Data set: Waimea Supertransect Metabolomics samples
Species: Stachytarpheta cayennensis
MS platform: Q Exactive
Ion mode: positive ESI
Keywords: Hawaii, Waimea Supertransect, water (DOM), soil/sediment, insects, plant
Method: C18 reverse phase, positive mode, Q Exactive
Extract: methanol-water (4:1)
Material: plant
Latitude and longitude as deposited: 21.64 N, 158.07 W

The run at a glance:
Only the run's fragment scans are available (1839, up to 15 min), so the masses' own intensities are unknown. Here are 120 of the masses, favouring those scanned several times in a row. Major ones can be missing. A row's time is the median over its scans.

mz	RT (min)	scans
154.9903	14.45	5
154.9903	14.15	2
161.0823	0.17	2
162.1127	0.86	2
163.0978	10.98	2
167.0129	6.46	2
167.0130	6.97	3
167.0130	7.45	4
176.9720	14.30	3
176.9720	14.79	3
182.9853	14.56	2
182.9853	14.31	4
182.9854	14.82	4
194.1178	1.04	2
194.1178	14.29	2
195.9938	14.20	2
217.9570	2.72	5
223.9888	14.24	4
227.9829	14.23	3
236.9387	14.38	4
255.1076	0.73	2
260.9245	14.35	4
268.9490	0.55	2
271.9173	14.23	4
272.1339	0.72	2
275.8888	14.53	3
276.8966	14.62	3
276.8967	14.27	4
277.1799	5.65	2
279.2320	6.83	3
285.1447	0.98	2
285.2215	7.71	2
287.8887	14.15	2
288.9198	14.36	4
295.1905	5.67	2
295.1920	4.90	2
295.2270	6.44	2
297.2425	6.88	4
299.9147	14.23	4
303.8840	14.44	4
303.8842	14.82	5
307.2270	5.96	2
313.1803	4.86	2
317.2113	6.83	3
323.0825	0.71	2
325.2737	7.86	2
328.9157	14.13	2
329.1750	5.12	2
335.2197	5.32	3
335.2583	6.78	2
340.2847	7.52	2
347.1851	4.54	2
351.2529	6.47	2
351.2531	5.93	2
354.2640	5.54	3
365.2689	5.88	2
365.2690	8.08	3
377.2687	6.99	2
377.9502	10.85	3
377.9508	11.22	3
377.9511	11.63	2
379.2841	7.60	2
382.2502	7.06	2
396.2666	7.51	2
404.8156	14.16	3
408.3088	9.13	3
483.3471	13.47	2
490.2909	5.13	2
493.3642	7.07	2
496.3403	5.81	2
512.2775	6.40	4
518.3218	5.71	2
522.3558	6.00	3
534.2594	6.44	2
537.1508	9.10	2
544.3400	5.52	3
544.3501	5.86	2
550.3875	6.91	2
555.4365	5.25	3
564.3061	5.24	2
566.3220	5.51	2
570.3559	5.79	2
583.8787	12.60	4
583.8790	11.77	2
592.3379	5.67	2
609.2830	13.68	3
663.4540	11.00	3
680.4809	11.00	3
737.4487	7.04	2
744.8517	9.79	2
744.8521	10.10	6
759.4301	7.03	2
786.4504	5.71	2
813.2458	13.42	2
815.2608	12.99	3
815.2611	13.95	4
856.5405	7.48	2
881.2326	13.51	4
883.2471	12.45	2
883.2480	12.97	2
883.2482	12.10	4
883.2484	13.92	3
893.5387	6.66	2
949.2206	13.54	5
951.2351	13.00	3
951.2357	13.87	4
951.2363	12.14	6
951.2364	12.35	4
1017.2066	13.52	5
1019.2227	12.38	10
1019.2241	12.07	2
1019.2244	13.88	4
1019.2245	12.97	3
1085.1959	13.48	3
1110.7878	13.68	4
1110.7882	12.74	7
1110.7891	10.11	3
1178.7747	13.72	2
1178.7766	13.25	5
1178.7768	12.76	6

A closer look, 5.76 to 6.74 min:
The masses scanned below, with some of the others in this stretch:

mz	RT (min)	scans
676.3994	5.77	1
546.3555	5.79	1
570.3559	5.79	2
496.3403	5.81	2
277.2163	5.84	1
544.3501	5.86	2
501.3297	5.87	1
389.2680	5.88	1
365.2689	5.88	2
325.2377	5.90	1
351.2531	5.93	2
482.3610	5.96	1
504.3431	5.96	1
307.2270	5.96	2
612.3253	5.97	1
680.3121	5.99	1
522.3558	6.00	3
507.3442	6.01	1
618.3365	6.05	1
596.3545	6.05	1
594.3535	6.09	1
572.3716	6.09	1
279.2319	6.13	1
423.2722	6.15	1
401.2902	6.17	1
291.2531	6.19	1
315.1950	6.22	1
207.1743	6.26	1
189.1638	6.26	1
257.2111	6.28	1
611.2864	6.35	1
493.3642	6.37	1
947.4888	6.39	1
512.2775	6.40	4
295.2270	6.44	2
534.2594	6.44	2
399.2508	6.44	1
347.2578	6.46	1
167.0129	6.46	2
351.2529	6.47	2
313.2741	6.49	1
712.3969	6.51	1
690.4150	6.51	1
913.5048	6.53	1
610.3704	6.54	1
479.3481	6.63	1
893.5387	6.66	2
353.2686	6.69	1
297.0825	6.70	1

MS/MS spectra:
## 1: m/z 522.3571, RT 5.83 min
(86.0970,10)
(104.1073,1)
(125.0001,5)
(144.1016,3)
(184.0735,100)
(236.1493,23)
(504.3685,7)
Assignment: Ion formula C26H53NO7P+; adduct and structure open.

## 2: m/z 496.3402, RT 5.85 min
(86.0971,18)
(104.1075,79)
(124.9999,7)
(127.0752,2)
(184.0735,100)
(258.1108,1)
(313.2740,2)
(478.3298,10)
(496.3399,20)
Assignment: [M+H]+ of LPC 16:0, C24H50NO7P (rule-based lipid annotation). Branching and the place of the chain on the backbone are not determined.

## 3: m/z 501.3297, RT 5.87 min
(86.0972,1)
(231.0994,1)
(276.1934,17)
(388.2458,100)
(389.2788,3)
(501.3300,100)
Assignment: Ion formula C27H46N2NaO5+; adduct and structure open.

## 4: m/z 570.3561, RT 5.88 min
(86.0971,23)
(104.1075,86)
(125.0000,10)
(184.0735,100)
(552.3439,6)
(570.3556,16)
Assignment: Fragments are those of a lysophosphatidylcholine. Mass fits LPC 22:5, C30H52NO7P, as [M+H]+.

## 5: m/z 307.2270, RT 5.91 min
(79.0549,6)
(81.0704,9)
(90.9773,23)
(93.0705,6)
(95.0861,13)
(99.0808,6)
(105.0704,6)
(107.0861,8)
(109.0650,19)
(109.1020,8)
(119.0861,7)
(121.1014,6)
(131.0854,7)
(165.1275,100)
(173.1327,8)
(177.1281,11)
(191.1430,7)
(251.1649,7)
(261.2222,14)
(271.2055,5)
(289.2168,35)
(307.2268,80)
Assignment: Assigned ions: 289.2168 C19H29O2+, 165.1275 C11H17O+. Ion formula C19H31O3+; adduct and structure open.
Candidates for C19H30O3 [M+H]+, with the chance of each:
  9-(3-methyl-5-pentylfuran-2-yl)non-8-enoic acid, CCCCCc1cc(C)c(C=CCCCCCCC(=O)O)o1: 17%
  something else: 83%

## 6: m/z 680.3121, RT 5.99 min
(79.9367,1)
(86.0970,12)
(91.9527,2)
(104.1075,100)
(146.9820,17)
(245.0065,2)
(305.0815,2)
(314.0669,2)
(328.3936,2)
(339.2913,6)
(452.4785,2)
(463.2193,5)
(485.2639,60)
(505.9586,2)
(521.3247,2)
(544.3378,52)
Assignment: Small ions: 104.1075 C5H14NO+, 86.0970 C5H12N+.

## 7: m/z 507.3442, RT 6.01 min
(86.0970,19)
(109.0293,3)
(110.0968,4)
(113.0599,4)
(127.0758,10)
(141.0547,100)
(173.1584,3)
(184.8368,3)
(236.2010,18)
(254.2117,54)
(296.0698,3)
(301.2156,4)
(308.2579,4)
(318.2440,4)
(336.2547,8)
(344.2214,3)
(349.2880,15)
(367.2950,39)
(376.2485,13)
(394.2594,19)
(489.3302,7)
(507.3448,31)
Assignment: Small ions: 141.0547 C7H9O3+, 127.0758 C7H11O2+, 86.0970 C5H12N+.

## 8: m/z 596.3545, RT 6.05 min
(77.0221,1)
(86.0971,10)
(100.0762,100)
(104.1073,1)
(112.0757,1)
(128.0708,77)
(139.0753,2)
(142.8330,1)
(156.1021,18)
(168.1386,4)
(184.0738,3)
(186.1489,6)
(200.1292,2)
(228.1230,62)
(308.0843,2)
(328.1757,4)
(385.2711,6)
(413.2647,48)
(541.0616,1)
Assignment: Small ions: 156.1021 C8H14NO2+, 128.0708 C6H10NO2+, 100.0762 C5H10NO+, 86.0971 C5H12N+.

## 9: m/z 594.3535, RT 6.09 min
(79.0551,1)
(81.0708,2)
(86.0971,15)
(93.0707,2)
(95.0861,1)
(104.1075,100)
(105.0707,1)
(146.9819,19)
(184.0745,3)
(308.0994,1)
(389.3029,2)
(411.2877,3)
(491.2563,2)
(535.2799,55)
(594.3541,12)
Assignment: Tentatively the lipid LPC 22:4 (C30H54NO7P, [M+Na]+).

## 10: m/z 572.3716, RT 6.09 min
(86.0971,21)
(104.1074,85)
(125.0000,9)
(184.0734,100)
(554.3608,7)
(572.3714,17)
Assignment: Appears at about the same time as scan 9, and together they fit one molecule, C30H54NO7P, as [M+Na]+ there and [M+H]+ here. Fragments: 184.0734 C5H15NO4P+, 104.1074 C5H14NO+. Fragments are those of a lysophosphatidylcholine. Mass fits LPC 22:4, C30H54NO7P, as [M+H]+. The chain is known only by its carbons and double bonds.

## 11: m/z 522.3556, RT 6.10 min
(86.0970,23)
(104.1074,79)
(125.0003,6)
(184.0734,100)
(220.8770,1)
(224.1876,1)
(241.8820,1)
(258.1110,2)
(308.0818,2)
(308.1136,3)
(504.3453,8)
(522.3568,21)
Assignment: lysophosphatidylcholine; LPC 18:1; C26H52NO7P; [M+H]+. Double-bond position and branching are not determined.

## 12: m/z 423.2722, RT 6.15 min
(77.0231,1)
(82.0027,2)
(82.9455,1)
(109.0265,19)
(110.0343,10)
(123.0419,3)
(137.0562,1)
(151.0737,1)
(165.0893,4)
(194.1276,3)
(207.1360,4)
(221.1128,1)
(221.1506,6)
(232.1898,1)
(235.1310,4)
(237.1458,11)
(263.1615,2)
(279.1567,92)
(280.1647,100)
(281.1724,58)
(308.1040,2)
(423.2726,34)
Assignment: Best ion formula, uncertain: C22H40NaO6+.

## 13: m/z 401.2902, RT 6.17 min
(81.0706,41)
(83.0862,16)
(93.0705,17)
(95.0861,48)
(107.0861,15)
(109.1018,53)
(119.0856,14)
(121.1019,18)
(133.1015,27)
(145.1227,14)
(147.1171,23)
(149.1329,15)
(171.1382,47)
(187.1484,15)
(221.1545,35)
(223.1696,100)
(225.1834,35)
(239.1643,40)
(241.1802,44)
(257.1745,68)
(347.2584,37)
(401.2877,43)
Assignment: Best ion formula, uncertain: C22H41O6+. This ion alone may not settle the call.

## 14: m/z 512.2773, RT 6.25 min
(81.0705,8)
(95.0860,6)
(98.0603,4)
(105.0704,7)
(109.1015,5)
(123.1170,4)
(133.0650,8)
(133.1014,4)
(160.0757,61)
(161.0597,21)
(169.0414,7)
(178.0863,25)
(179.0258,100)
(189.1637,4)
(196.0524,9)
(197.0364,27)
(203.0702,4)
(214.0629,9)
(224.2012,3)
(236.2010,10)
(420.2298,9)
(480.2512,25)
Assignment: Ion C27H43ClNO6+, likely [M+H]+ of C27H42ClNO6; structure open.
Candidates for C27H42ClNO6 [M+H]+, with the chance of each:
  CCCCCCCC(CC=CCCC(=O)NCC(=CCl)C12OC1CC(OC(C)=O)C(C)C2=O)OC (in silico): 20%
  something else: 80%

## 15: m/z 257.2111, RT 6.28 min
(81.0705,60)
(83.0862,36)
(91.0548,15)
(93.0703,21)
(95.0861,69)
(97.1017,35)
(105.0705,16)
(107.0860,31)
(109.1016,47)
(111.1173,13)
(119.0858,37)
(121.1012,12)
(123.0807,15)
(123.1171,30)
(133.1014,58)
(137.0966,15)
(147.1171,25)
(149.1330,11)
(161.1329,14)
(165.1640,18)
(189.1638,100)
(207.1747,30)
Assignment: Ion C15H29O3+, likely [M+H]+ of C15H28O3; structure open.

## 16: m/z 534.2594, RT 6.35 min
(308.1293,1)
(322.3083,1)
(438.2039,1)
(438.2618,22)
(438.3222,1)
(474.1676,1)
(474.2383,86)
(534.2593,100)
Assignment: Elutes with scan 14, and the two masses fit one molecule, C27H42ClNO6, as [M+H]+ there and [M+Na]+ here. The ion is then C27H42ClNNaO6+.

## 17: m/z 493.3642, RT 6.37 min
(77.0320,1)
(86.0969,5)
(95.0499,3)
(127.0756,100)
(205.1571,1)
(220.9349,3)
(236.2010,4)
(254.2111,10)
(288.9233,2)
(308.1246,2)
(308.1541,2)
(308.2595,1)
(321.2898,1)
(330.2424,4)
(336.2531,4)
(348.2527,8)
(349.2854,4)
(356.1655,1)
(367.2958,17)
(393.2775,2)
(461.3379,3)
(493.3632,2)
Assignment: Assigned product ions: 367.2958 C21H39N2O3+, 127.0756 C7H11O2+, 86.0969 C5H12N+. Ion C28H49N2O5+, likely [M+H]+ of C28H48N2O5; structure open.

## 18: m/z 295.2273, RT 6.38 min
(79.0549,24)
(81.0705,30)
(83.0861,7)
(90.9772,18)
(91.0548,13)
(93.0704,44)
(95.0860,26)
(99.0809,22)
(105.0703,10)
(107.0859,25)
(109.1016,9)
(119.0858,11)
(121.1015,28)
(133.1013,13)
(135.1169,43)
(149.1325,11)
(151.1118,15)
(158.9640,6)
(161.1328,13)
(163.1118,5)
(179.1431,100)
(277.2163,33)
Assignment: Ion C18H31O3+, likely [M+H]+ of C18H30O3; structure open.

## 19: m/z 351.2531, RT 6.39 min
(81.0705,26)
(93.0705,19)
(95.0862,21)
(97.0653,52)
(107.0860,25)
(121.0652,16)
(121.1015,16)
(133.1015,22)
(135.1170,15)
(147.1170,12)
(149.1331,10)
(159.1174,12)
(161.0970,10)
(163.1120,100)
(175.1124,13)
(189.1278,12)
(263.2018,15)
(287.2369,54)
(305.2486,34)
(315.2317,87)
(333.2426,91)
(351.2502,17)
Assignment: Ion formula C21H35O4+; adduct and structure open.

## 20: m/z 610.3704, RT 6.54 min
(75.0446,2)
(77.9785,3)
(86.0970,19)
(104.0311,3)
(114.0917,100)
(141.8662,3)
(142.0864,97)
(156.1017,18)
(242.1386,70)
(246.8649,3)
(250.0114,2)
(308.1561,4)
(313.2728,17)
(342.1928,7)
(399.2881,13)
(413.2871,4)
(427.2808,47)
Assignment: Small ions: 142.0864 C7H12NO2+, 114.0917 C6H12NO+, 86.0970 C5H12N+.

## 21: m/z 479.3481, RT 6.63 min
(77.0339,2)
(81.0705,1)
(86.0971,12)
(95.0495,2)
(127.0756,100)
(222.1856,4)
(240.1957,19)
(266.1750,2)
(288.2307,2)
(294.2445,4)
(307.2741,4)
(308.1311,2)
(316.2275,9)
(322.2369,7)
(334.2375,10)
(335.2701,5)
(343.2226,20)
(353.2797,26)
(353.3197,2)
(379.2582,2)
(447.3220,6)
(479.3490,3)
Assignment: Small ions: 127.0756 C7H11O2+, 86.0971 C5H12N+.

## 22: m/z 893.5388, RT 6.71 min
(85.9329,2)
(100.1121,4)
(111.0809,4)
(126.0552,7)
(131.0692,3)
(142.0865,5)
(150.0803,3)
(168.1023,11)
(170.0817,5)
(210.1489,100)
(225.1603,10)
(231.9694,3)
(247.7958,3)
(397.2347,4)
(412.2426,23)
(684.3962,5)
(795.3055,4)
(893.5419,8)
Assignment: Fragments: 412.2426 C15H34N5O8+, 210.1489 C12H20NO2+, 168.1023 C9H14NO2+. Ion C48H73N6O10+, likely [M+H]+ of C48H72N6O10; structure open.
Candidates for C48H72N6O10 [M+H]+, with the chance of each:
  Homodolastatin 16, CCC(C)C1C(=O)N2CCCC2C(=O)NC(C(C)Cc2ccccc2)C(=O)N2CCCC2C(=O)NC(C(C)C)C(C)C(=O)OC(C)C(=O)N2CCCC2C(=O)OC(C(C)C)C(=O)N1C: 45%
  CCC(C)C1C(=O)N2CCCC2C(=O)NC(C(C)Cc2ccccc2)C(=O)C2CCC(N2)C(=O)NC(C(C)C)C(C)C(=O)OC(C)C(=O)N2CCCC2C(=O)OC(C(C)C)C(=O)N1C: 10%
  something else: 45%

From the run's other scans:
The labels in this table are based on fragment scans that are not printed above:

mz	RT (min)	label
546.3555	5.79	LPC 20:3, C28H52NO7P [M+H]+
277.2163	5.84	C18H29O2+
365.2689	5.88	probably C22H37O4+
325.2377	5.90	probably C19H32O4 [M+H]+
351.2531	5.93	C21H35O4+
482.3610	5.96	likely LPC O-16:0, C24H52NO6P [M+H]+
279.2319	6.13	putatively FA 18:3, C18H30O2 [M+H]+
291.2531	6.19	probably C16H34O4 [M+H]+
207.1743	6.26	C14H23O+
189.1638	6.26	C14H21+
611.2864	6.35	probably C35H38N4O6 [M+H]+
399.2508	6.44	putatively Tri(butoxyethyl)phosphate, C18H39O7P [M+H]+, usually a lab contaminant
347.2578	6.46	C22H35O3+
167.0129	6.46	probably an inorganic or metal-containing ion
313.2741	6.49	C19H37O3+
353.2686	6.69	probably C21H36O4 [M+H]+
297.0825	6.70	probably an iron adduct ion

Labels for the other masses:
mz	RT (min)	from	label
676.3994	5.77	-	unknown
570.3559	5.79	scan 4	LPC 22:5, C30H52NO7P [M+H]+
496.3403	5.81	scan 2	LPC 16:0, C24H50NO7P [M+H]+
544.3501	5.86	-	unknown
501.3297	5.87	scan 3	probably C27H46N2NaO5+
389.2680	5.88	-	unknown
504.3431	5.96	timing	probably [M+Na]+ of the molecule that gives 482.3610 (likely LPC O-16:0)
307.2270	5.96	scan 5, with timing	probably [M+H-H2O]+ of the molecule that gives 325.2377 (C19H32O4)
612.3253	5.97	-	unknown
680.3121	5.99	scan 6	unknown
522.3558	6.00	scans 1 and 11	LPC 18:1, C26H52NO7P [M+H]+
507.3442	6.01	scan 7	unknown
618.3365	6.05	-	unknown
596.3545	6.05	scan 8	unknown
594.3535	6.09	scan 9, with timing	probably [M+Na]+ of the molecule that gives 572.3716 (LPC 22:4)
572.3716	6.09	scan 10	LPC 22:4, C30H54NO7P [M+H]+
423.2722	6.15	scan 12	tentatively C22H40NaO6+
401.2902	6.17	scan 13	tentatively C22H41O6+
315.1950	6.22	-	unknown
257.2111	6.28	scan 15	probably C15H28O3 [M+H]+
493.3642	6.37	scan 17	probably C28H48N2O5 [M+H]+
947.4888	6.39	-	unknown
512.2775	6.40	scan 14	probably C27H42ClNO6 [M+H]+
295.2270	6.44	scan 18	probably C18H30O3 [M+H]+
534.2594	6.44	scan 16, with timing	probably [M+Na]+ of the molecule that gives 512.2775 (C27H42ClNO6)
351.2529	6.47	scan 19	C21H35O4+
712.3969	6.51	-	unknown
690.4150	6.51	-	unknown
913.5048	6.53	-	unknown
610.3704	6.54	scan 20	unknown
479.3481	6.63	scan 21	unknown
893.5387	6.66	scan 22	probably C48H72N6O10 [M+H]+

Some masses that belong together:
- At 5.90 min, 2 masses probably come from one molecule, C19H32O4: 325.2377 [M+H]+ and 307.2270 [M+H-H2O]+.
- At 5.96 min, 2 masses probably come from one molecule, likely LPC O-16:0 (C24H52NO6P): 482.3610 [M+H]+ and 504.3431 [M+Na]+.
- At 6.09 min, 2 masses probably come from one molecule, LPC 22:4 (C30H54NO7P): 572.3716 [M+H]+ and 594.3535 [M+Na]+.
- At 6.40 min, 2 masses probably come from one molecule, C27H42ClNO6: 512.2775 [M+H]+ and 534.2594 [M+Na]+.